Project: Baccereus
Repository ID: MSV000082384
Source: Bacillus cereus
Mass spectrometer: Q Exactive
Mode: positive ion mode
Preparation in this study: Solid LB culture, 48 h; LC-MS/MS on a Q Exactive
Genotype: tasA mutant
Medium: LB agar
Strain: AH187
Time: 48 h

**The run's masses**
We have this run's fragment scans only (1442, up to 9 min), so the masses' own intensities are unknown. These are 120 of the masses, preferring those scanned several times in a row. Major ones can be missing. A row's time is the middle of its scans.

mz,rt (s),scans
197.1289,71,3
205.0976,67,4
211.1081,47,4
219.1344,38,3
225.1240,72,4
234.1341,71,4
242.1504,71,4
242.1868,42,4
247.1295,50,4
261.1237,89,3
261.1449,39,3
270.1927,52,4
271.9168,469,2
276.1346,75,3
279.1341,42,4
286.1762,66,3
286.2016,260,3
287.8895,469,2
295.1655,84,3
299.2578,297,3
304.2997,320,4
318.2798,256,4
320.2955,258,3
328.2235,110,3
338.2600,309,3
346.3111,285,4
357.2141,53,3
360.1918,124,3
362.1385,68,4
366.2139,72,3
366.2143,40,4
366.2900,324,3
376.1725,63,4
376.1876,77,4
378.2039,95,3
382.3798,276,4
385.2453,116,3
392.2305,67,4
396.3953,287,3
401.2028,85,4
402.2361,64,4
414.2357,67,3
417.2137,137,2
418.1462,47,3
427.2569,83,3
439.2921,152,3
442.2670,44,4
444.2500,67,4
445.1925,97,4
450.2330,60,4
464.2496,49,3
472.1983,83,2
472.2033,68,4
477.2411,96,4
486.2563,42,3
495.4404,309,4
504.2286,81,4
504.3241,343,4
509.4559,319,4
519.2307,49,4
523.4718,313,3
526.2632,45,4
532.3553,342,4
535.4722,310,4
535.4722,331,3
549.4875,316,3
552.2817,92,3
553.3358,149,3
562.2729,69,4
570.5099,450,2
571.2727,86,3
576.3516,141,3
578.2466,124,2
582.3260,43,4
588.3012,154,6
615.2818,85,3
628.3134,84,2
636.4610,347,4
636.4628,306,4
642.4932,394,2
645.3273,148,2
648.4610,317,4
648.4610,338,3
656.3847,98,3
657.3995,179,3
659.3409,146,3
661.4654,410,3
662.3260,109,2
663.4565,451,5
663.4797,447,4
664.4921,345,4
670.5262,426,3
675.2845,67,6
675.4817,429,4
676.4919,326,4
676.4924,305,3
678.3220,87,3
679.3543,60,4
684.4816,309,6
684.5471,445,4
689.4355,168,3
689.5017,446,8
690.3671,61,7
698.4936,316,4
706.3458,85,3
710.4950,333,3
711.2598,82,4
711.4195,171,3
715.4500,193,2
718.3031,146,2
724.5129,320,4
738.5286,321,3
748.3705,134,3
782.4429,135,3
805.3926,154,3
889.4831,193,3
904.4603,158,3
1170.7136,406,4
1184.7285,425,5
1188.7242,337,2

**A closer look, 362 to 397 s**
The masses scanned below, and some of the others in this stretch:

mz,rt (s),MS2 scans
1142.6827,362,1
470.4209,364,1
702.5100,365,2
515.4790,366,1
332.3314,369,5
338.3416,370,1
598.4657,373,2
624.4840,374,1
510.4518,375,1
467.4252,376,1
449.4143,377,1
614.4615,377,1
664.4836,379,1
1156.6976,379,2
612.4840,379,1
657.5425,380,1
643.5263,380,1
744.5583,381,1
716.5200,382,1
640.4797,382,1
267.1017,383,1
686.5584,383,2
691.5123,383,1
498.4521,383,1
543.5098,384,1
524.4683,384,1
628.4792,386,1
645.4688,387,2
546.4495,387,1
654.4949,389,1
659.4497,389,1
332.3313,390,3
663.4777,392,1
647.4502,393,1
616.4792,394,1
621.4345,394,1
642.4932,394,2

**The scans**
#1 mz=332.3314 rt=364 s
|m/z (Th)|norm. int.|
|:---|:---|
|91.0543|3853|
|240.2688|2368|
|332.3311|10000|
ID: [M]+ of C23H42N; a weak lead is Benzyl-dimethyl-tetradecylammonium, CCCCCCCCCCCCCC[N+](C)(C)Cc1ccccc1 or something close to it.
Assigned peaks: 332.3311 precursor; 240.2688 C16H34N+ (C7H8 lost); 91.0543 C7H7+

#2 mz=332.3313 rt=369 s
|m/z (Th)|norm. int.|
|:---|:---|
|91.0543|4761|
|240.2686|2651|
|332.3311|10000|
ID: The ion is C23H42N+.
Assigned peaks: 332.3311 precursor; 240.2686 C16H34N+ (C7H8 lost); 91.0543 C7H7+

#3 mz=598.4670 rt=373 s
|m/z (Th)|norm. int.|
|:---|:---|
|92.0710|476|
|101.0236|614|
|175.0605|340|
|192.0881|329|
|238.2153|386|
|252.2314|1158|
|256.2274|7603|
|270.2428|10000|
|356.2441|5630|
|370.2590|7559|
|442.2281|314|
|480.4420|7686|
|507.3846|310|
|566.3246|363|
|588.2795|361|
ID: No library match. Formula candidates: C34H64NO7+, score 0.55. Under C34H64NO7+: peaks explained: 480.4420 C30H58NO3+, 370.2590 C20H36NO5+, 356.2441 C19H34NO5+, 270.2428 C16H32NO2+, 256.2274 C15H30NO2+, 252.2314 C16H30NO+, 101.0236 C4H5O3+, 92.0710 C3H10NO2+.

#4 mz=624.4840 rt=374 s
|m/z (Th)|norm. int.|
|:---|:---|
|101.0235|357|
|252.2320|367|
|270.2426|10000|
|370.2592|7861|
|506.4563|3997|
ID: Ion C36H66NO7+, likely [M+H]+ of C36H65NO7; structure open.
Assigned peaks: 506.4563 C32H60NO3+; 370.2592 C20H36NO5+; 270.2426 C16H32NO2+

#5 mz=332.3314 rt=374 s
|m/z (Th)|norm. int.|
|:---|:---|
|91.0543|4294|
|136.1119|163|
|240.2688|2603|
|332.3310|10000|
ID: [M]+ of C23H42N; a weak lead is Benzyl-dimethyl-tetradecylammonium, CCCCCCCCCCCCCC[N+](C)(C)Cc1ccccc1 or something close to it. Likely class: Benzene and substituted derivatives.
Assigned peaks: 332.3310 precursor; 240.2688 C16H34N+ (C7H8 lost); 91.0543 C7H7+

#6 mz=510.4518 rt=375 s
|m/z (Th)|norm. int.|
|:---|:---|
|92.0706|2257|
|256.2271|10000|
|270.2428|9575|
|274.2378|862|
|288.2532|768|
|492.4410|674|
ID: Ion formula probably C31H60NO4+.
Assigned peaks: 492.4410 C31H58NO3+ (H2O lost); 288.2532 C16H34NO3+; 274.2378 C15H32NO3+; 270.2428 C16H32NO2+; 256.2271 C15H30NO2+; 92.0706 C3H10NO2+

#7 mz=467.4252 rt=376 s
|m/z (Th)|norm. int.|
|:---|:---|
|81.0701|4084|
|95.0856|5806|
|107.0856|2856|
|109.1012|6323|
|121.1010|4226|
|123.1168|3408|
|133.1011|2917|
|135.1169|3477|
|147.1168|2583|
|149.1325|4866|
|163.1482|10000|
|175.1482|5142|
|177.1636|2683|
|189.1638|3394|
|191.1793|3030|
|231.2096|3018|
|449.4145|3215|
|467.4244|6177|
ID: The ion is C33H55O+.
Assigned peaks: 467.4244 precursor; 449.4145 C33H53+ (H2O lost); 191.1793 C14H23+; 189.1638 C14H21+; 177.1636 C13H21+; 175.1482 C13H19+; 163.1482 C12H19+; 149.1325 C11H17+; 147.1168 C11H15+; 135.1169 C10H15+; 133.1011 C10H13+; 123.1168 C9H15+; 121.1010 C9H13+; 109.1012 C8H13+; 107.0856 C8H11+; 95.0856 C7H11+; 81.0701 C6H9+

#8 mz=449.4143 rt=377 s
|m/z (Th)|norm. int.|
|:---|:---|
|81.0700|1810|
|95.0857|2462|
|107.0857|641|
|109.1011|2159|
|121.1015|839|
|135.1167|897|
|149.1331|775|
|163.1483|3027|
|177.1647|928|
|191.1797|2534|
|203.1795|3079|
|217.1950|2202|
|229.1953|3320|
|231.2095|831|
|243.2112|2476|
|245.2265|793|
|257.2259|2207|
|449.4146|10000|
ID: The ion is C33H53+. Another ion of the same compound would help confirm this.
Assigned peaks: 449.4146 precursor; 257.2259 C19H29+; 245.2265 C18H29+; 243.2112 C18H27+; 229.1953 C17H25+; 217.1950 C16H25+; 203.1795 C15H23+; 191.1797 C14H23+; 177.1647 C13H21+; 163.1483 C12H19+; 149.1331 C11H17+; 135.1167 C10H15+; 121.1015 C9H13+; 109.1011 C8H13+; 107.0857 C8H11+; 95.0857 C7H11+; 81.0700 C6H9+

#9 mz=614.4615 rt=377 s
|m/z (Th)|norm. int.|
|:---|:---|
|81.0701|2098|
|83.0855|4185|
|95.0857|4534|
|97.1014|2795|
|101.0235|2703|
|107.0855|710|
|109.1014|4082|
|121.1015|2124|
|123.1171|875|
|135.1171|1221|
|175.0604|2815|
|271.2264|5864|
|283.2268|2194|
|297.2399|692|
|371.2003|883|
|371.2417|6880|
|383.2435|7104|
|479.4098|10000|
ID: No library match. Formula candidates: C34H64NO8+, score 0.29. Fragments with one fitting formula: 135.1171 C10H15+, 123.1171 C9H15+, 121.1015 C9H13+, 109.1014 C8H13+, 107.0855 C8H11+, 101.0235 C4H5O3+, 97.1014 C7H13+, 95.0857 C7H11+, 83.0855 C6H11+, 81.0701 C6H9+.

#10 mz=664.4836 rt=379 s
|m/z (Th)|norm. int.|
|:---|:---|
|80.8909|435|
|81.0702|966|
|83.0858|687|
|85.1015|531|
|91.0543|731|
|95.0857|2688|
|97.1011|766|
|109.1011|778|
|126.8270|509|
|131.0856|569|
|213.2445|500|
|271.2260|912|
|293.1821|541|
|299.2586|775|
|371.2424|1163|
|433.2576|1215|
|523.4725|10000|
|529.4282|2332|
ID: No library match. Formula candidates: C35H72NO6P2+, score 0.63. Under C35H72NO6P2+: peaks explained: 299.2586 C18H35O3+, 271.2260 C16H31O3+, 131.0856 C10H11+, 109.1011 C8H13+, 97.1011 C7H13+, 95.0857 C7H11+, 91.0543 C7H7+, 85.1015 C6H13+, 83.0858 C6H11+, 81.0702 C6H9+.

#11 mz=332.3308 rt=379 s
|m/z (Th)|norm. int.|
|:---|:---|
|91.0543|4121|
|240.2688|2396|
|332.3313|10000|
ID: [M]+ of C23H42N; a weak lead is Benzyl-dimethyl-tetradecylammonium, CCCCCCCCCCCCCC[N+](C)(C)Cc1ccccc1 or something close to it.
Assigned peaks: 332.3313 precursor; 240.2688 C16H34N+ (C7H8 lost); 91.0543 C7H7+

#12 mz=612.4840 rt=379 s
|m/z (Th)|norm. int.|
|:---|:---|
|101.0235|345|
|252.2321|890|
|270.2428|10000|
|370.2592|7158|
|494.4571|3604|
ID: The ion is C35H66NO7+.
Assigned peaks: 494.4571 C31H60NO3+; 370.2592 C20H36NO5+; 270.2428 C16H32NO2+; 252.2321 C16H30NO+

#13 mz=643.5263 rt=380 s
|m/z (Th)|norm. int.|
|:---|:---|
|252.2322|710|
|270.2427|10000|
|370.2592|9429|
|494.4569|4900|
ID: Ion C36H71N2O7+, likely [M+NH4]+ of C36H67NO7; structure open.
Structure candidates for C36H67NO7 [M+NH4]+, most likely first: CCCCCCCCCCCCCCCC(=O)OCC(COC(=O)CCC(=O)O)NC(=O)CCCCCCCCCCCC (in silico): 0.13; other: 0.87
Assigned peaks: 494.4569 C31H60NO3+; 370.2592 C20H36NO5+; 270.2427 C16H32NO2+; 252.2322 C16H30NO+

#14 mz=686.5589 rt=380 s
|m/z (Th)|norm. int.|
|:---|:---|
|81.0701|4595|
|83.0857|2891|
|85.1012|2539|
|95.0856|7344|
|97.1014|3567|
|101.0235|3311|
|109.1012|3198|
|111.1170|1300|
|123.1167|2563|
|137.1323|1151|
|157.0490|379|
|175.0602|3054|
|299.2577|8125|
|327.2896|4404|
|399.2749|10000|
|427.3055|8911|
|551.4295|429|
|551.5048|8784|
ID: Ion C39H76NO8+, likely [M+NH4]+ of C39H72O8; structure open. Likely class: Glycerolipids.
Assigned peaks: 551.5048 C35H67O4+; 427.3055 C24H43O6+; 399.2749 C22H39O6+; 327.2896 C20H39O3+; 299.2577 C18H35O3+; 175.0602 C7H11O5+; 137.1323 C10H17+; 123.1167 C9H15+; 111.1170 C8H15+; 109.1012 C8H13+; 101.0235 C4H5O3+; 97.1014 C7H13+; 95.0856 C7H11+; 85.1012 C6H13+; 83.0857 C6H11+; 81.0701 C6H9+

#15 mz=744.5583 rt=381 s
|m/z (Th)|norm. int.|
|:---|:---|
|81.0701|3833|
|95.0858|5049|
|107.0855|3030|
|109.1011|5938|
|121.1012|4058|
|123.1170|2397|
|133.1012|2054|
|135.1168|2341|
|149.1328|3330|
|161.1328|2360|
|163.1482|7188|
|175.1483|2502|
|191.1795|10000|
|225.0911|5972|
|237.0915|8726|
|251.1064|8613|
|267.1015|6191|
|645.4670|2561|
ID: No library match. Formula candidates: C48H74NO5+, score 0.27. Fragments with one fitting formula: 163.1482 C12H19+, 161.1328 C12H17+, 149.1328 C11H17+, 135.1168 C10H15+, 133.1012 C10H13+, 123.1170 C9H15+, 121.1012 C9H13+, 109.1011 C8H13+, 107.0855 C8H11+, 95.0858 C7H11+, 81.0701 C6H9+.

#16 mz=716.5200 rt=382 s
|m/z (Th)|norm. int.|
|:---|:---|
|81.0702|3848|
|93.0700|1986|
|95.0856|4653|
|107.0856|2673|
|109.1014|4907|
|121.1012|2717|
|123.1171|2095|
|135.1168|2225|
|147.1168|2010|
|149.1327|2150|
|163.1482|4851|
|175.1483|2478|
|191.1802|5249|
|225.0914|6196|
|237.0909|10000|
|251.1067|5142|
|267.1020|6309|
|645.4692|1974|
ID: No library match. Formula: undetermined. Fragments with one fitting formula: 163.1482 C12H19+, 149.1327 C11H17+, 147.1168 C11H15+, 135.1168 C10H15+, 123.1171 C9H15+, 121.1012 C9H13+, 109.1014 C8H13+, 107.0856 C8H11+, 95.0856 C7H11+, 93.0700 C7H9+, 81.0702 C6H9+.

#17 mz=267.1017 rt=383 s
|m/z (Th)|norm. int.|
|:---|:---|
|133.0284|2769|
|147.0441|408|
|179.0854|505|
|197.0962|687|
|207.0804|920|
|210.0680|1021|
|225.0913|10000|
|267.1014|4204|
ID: The ion is C17H15O3+.
Assigned peaks: 267.1014 precursor; 225.0913 C15H13O2+ (C2H2O lost); 210.0680 C14H10O2+•; 207.0804 C15H11O+ (C2H4O2 lost); 197.0962 C14H13O+ (C3H2O2 lost); 179.0854 C14H11+ (C3H4O3 lost); 147.0441 C9H7O2+; 133.0284 C8H5O2+

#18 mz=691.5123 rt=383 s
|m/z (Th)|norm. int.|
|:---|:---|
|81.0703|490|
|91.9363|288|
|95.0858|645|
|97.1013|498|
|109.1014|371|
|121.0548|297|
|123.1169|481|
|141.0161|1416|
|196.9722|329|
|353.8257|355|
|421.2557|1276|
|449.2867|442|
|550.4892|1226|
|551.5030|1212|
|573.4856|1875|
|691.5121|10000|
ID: Appears at about the same time as scan 14, and together they fit one molecule, C39H72O8, as [M+NH4]+ there and [M+Na]+ here. The ion is then C39H72NaO8+.
Assigned peaks: 691.5121 precursor; 573.4856 C35H66NaO4+; 449.2867 C24H42NaO6+; 421.2557 C22H38NaO6+; 141.0161 C4H6NaO4+; 123.1169 C9H15+; 109.1014 C8H13+; 97.1013 C7H13+; 95.0858 C7H11+; 81.0703 C6H9+

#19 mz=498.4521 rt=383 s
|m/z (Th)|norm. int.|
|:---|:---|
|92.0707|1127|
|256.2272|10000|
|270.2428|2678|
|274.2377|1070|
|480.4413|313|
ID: The ion is C30H60NO4+.
Assigned peaks: 274.2377 C15H32NO3+; 270.2428 C16H32NO2+; 256.2272 C15H30NO2+; 92.0707 C3H10NO2+

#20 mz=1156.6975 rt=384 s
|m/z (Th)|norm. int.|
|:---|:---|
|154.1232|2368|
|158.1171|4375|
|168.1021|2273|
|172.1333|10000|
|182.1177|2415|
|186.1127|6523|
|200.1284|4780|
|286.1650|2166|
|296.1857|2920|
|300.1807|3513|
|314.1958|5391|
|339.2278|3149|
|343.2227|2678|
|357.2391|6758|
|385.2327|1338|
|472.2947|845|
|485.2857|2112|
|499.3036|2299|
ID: [M+NH4]+ of C56H94N6O18; a weak lead is CC(C)CC1OC(=O)C(C(C)C)NC(=O)C(C(C)C)OC(=O)C(C)NC(=O)C(C(C)C)OC(=O)C(C(C)C)NC(=O)C(C(C)C)OC(=O)C(C)NC(=O)C(CC(C)C)OC(=O)C(C(C)C)NC(=O)C(C(C)C)OC(=O)C(C)NC1=O or something close to it.
Assigned peaks: 385.2327 C19H33N2O6+; 343.2227 C17H31N2O5+; 339.2278 C18H31N2O4+; 314.1958 C16H28NO5+; 300.1807 C15H26NO5+; 296.1857 C16H26NO4+; 286.1650 C14H24NO5+; 200.1284 C10H18NO3+; 186.1127 C9H16NO3+; 182.1177 C10H16NO2+; 172.1333 C9H18NO2+; 168.1021 C9H14NO2+; 158.1171 C8H16NO2+; 154.1232 C9H16NO+

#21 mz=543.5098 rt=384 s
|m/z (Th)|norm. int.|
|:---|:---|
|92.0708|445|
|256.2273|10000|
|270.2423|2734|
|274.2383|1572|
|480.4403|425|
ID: Ion C32H67N2O4+, likely [M+NH4]+ of C32H63NO4; structure open.
Assigned peaks: 480.4403 C30H58NO3+; 274.2383 C15H32NO3+; 270.2423 C16H32NO2+; 256.2273 C15H30NO2+; 92.0708 C3H10NO2+

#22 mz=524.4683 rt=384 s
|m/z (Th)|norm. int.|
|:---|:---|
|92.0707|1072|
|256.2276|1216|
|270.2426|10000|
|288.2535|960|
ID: Ion formula probably C32H62NO4+.
Assigned peaks: 288.2535 C16H34NO3+; 270.2426 C16H32NO2+; 256.2276 C15H30NO2+; 92.0707 C3H10NO2+

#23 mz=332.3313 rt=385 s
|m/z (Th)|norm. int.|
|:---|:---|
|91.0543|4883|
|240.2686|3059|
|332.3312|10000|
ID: [M]+ of C23H42N; a weak lead is Benzyl-dimethyl-tetradecylammonium, CCCCCCCCCCCCCC[N+](C)(C)Cc1ccccc1 or something close to it.
Assigned peaks: 332.3312 precursor; 240.2686 C16H34N+ (C7H8 lost); 91.0543 C7H7+

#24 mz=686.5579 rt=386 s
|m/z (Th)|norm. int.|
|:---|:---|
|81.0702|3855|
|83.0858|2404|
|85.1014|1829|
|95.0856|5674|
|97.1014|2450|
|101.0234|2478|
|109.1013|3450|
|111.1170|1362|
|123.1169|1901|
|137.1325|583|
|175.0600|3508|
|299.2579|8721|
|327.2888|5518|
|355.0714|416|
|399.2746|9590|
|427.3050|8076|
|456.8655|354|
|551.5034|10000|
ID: Ion C39H76NO8+, likely [M+NH4]+ of C39H72O8; structure open.
Assigned peaks: 551.5034 C35H67O4+; 427.3050 C24H43O6+; 399.2746 C22H39O6+; 327.2888 C20H39O3+; 299.2579 C18H35O3+; 175.0600 C7H11O5+; 137.1325 C10H17+; 123.1169 C9H15+; 111.1170 C8H15+; 109.1013 C8H13+; 101.0234 C4H5O3+; 97.1014 C7H13+; 95.0856 C7H11+; 85.1014 C6H13+; 83.0858 C6H11+; 81.0702 C6H9+

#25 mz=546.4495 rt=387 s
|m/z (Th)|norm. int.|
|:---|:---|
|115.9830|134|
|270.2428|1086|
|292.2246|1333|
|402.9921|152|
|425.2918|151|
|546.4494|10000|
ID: Ion formula probably C32H61NNaO4+. Another ion of the same compound would help confirm this.
Assigned peaks: 546.4494 precursor; 292.2246 C16H31NNaO2+; 270.2428 C16H32NO2+

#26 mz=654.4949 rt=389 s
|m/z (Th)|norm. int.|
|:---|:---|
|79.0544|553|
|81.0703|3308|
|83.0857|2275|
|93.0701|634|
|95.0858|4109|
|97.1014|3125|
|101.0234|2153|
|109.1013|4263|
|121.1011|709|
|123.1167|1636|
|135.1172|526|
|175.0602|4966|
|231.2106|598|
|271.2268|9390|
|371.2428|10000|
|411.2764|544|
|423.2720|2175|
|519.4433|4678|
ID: The ion is C37H68NO8+.
Assigned peaks: 371.2428 C20H35O6+; 271.2268 C16H31O3+; 231.2106 C17H27+; 175.0602 C7H11O5+; 135.1172 C10H15+; 123.1167 C9H15+; 121.1011 C9H13+; 109.1013 C8H13+; 101.0234 C4H5O3+; 97.1014 C7H13+; 95.0858 C7H11+; 93.0701 C7H9+; 83.0857 C6H11+; 81.0703 C6H9+; 79.0544 C6H7+

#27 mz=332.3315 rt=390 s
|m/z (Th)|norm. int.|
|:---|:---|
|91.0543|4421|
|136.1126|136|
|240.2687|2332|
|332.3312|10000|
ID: [M]+ of C23H42N; a weak lead is Benzyl-dimethyl-tetradecylammonium, CCCCCCCCCCCCCC[N+](C)(C)Cc1ccccc1 or something close to it.
Assigned peaks: 332.3312 precursor; 240.2687 C16H34N+ (C7H8 lost); 91.0543 C7H7+

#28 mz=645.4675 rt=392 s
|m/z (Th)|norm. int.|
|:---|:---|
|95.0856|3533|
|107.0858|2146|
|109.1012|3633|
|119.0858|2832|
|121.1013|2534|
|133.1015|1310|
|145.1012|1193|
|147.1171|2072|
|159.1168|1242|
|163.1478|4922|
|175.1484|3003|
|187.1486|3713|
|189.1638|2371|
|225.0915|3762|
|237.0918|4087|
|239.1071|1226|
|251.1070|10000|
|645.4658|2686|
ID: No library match. Formula candidates: C46H61O2+, score 0.57. Top candidate: [M+H]+ of C46H60O2. Under C46H61O2+: fragment formulas: 251.1070 C17H15O2+, 239.1071 C16H15O2+, 237.0918 C16H13O2+, 225.0915 C15H13O2+, 189.1638 C14H21+, 187.1486 C14H19+, 175.1484 C13H19+, 163.1478 C12H19+, 159.1168 C12H15+, 147.1171 C11H15+, 145.1012 C11H13+, 133.1015 C10H13+, 121.1013 C9H13+, 119.0858 C9H11+, 109.1012 C8H13+, 107.0858 C8H11+, 95.0856 C7H11+.

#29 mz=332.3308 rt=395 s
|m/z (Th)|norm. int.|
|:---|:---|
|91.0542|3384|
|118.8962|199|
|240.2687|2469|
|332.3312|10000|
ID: [M]+ of C23H42N; a weak lead is Benzyl-dimethyl-tetradecylammonium, CCCCCCCCCCCCCC[N+](C)(C)Cc1ccccc1 or something close to it.
Assigned peaks: 332.3312 precursor; 240.2687 C16H34N+ (C7H8 lost); 91.0542 C7H7+

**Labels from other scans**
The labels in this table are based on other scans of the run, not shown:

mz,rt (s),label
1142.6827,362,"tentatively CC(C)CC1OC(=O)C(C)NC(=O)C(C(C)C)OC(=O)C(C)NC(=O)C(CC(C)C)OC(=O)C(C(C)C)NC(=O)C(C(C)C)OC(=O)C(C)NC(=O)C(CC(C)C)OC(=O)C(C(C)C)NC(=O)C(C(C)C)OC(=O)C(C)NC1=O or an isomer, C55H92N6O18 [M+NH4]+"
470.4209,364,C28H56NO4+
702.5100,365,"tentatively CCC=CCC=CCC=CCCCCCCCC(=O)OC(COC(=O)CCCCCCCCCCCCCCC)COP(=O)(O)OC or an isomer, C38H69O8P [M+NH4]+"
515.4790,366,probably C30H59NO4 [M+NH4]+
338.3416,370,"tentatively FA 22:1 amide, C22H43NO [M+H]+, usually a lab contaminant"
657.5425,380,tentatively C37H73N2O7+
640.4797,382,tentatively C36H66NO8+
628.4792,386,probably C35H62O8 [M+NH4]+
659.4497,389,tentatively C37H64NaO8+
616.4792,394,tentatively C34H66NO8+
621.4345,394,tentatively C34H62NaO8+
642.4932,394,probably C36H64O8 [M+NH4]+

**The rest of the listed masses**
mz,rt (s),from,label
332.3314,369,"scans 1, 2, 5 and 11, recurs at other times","tentatively Benzyl-dimethyl-tetradecylammonium or an isomer, C23H42N [M]+, usually a lab contaminant (perhaps background, or a peak's tail)"
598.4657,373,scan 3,not assigned
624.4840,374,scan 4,probably C36H65NO7 [M+H]+
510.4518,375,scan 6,tentatively C31H60NO4+
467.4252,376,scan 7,C33H55O+
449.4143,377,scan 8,probably C33H53+
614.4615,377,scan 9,not assigned
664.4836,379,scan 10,not assigned
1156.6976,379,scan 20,"tentatively CC(C)CC1OC(=O)C(C(C)C)NC(=O)C(C(C)C)OC(=O)C(C)NC(=O)C(C(C)C)OC(=O)C(C(C)C)NC(=O)C(C(C)C)OC(=O)C(C)NC(=O)C(CC(C)C)OC(=O)C(C(C)C)NC(=O)C(C(C)C)OC(=O)C(C)NC1=O or an isomer, C56H94N6O18 [M+NH4]+"
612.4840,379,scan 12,C35H66NO7+
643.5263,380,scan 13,probably C36H67NO7 [M+NH4]+
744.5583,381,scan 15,not assigned
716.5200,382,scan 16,not assigned
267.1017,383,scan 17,C17H15O3+
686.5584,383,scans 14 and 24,probably C39H72O8 [M+NH4]+
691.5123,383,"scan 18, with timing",probably [M+Na]+ of the molecule that gives 686.5584 (C39H72O8)
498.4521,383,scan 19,C30H60NO4+
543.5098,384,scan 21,probably C32H63NO4 [M+NH4]+
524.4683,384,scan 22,tentatively C32H62NO4+
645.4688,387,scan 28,not assigned
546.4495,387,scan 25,tentatively C32H61NNaO4+
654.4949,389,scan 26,C37H68NO8+
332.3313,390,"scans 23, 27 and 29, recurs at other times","tentatively Benzyl-dimethyl-tetradecylammonium or an isomer, C23H42N [M]+, usually a lab contaminant (perhaps background, or a peak's tail)"
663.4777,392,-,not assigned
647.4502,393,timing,probably [M+Na]+ of the molecule that gives 642.4932 (C36H64O8)

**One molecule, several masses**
- At 383 s, 2 masses probably come from one molecule, C39H72O8: 686.5584 [M+NH4]+ and 691.5123 [M+Na]+.
- At 394 s, 2 masses probably come from one molecule, C36H64O8: 642.4932 [M+NH4]+ and 647.4502 [M+Na]+.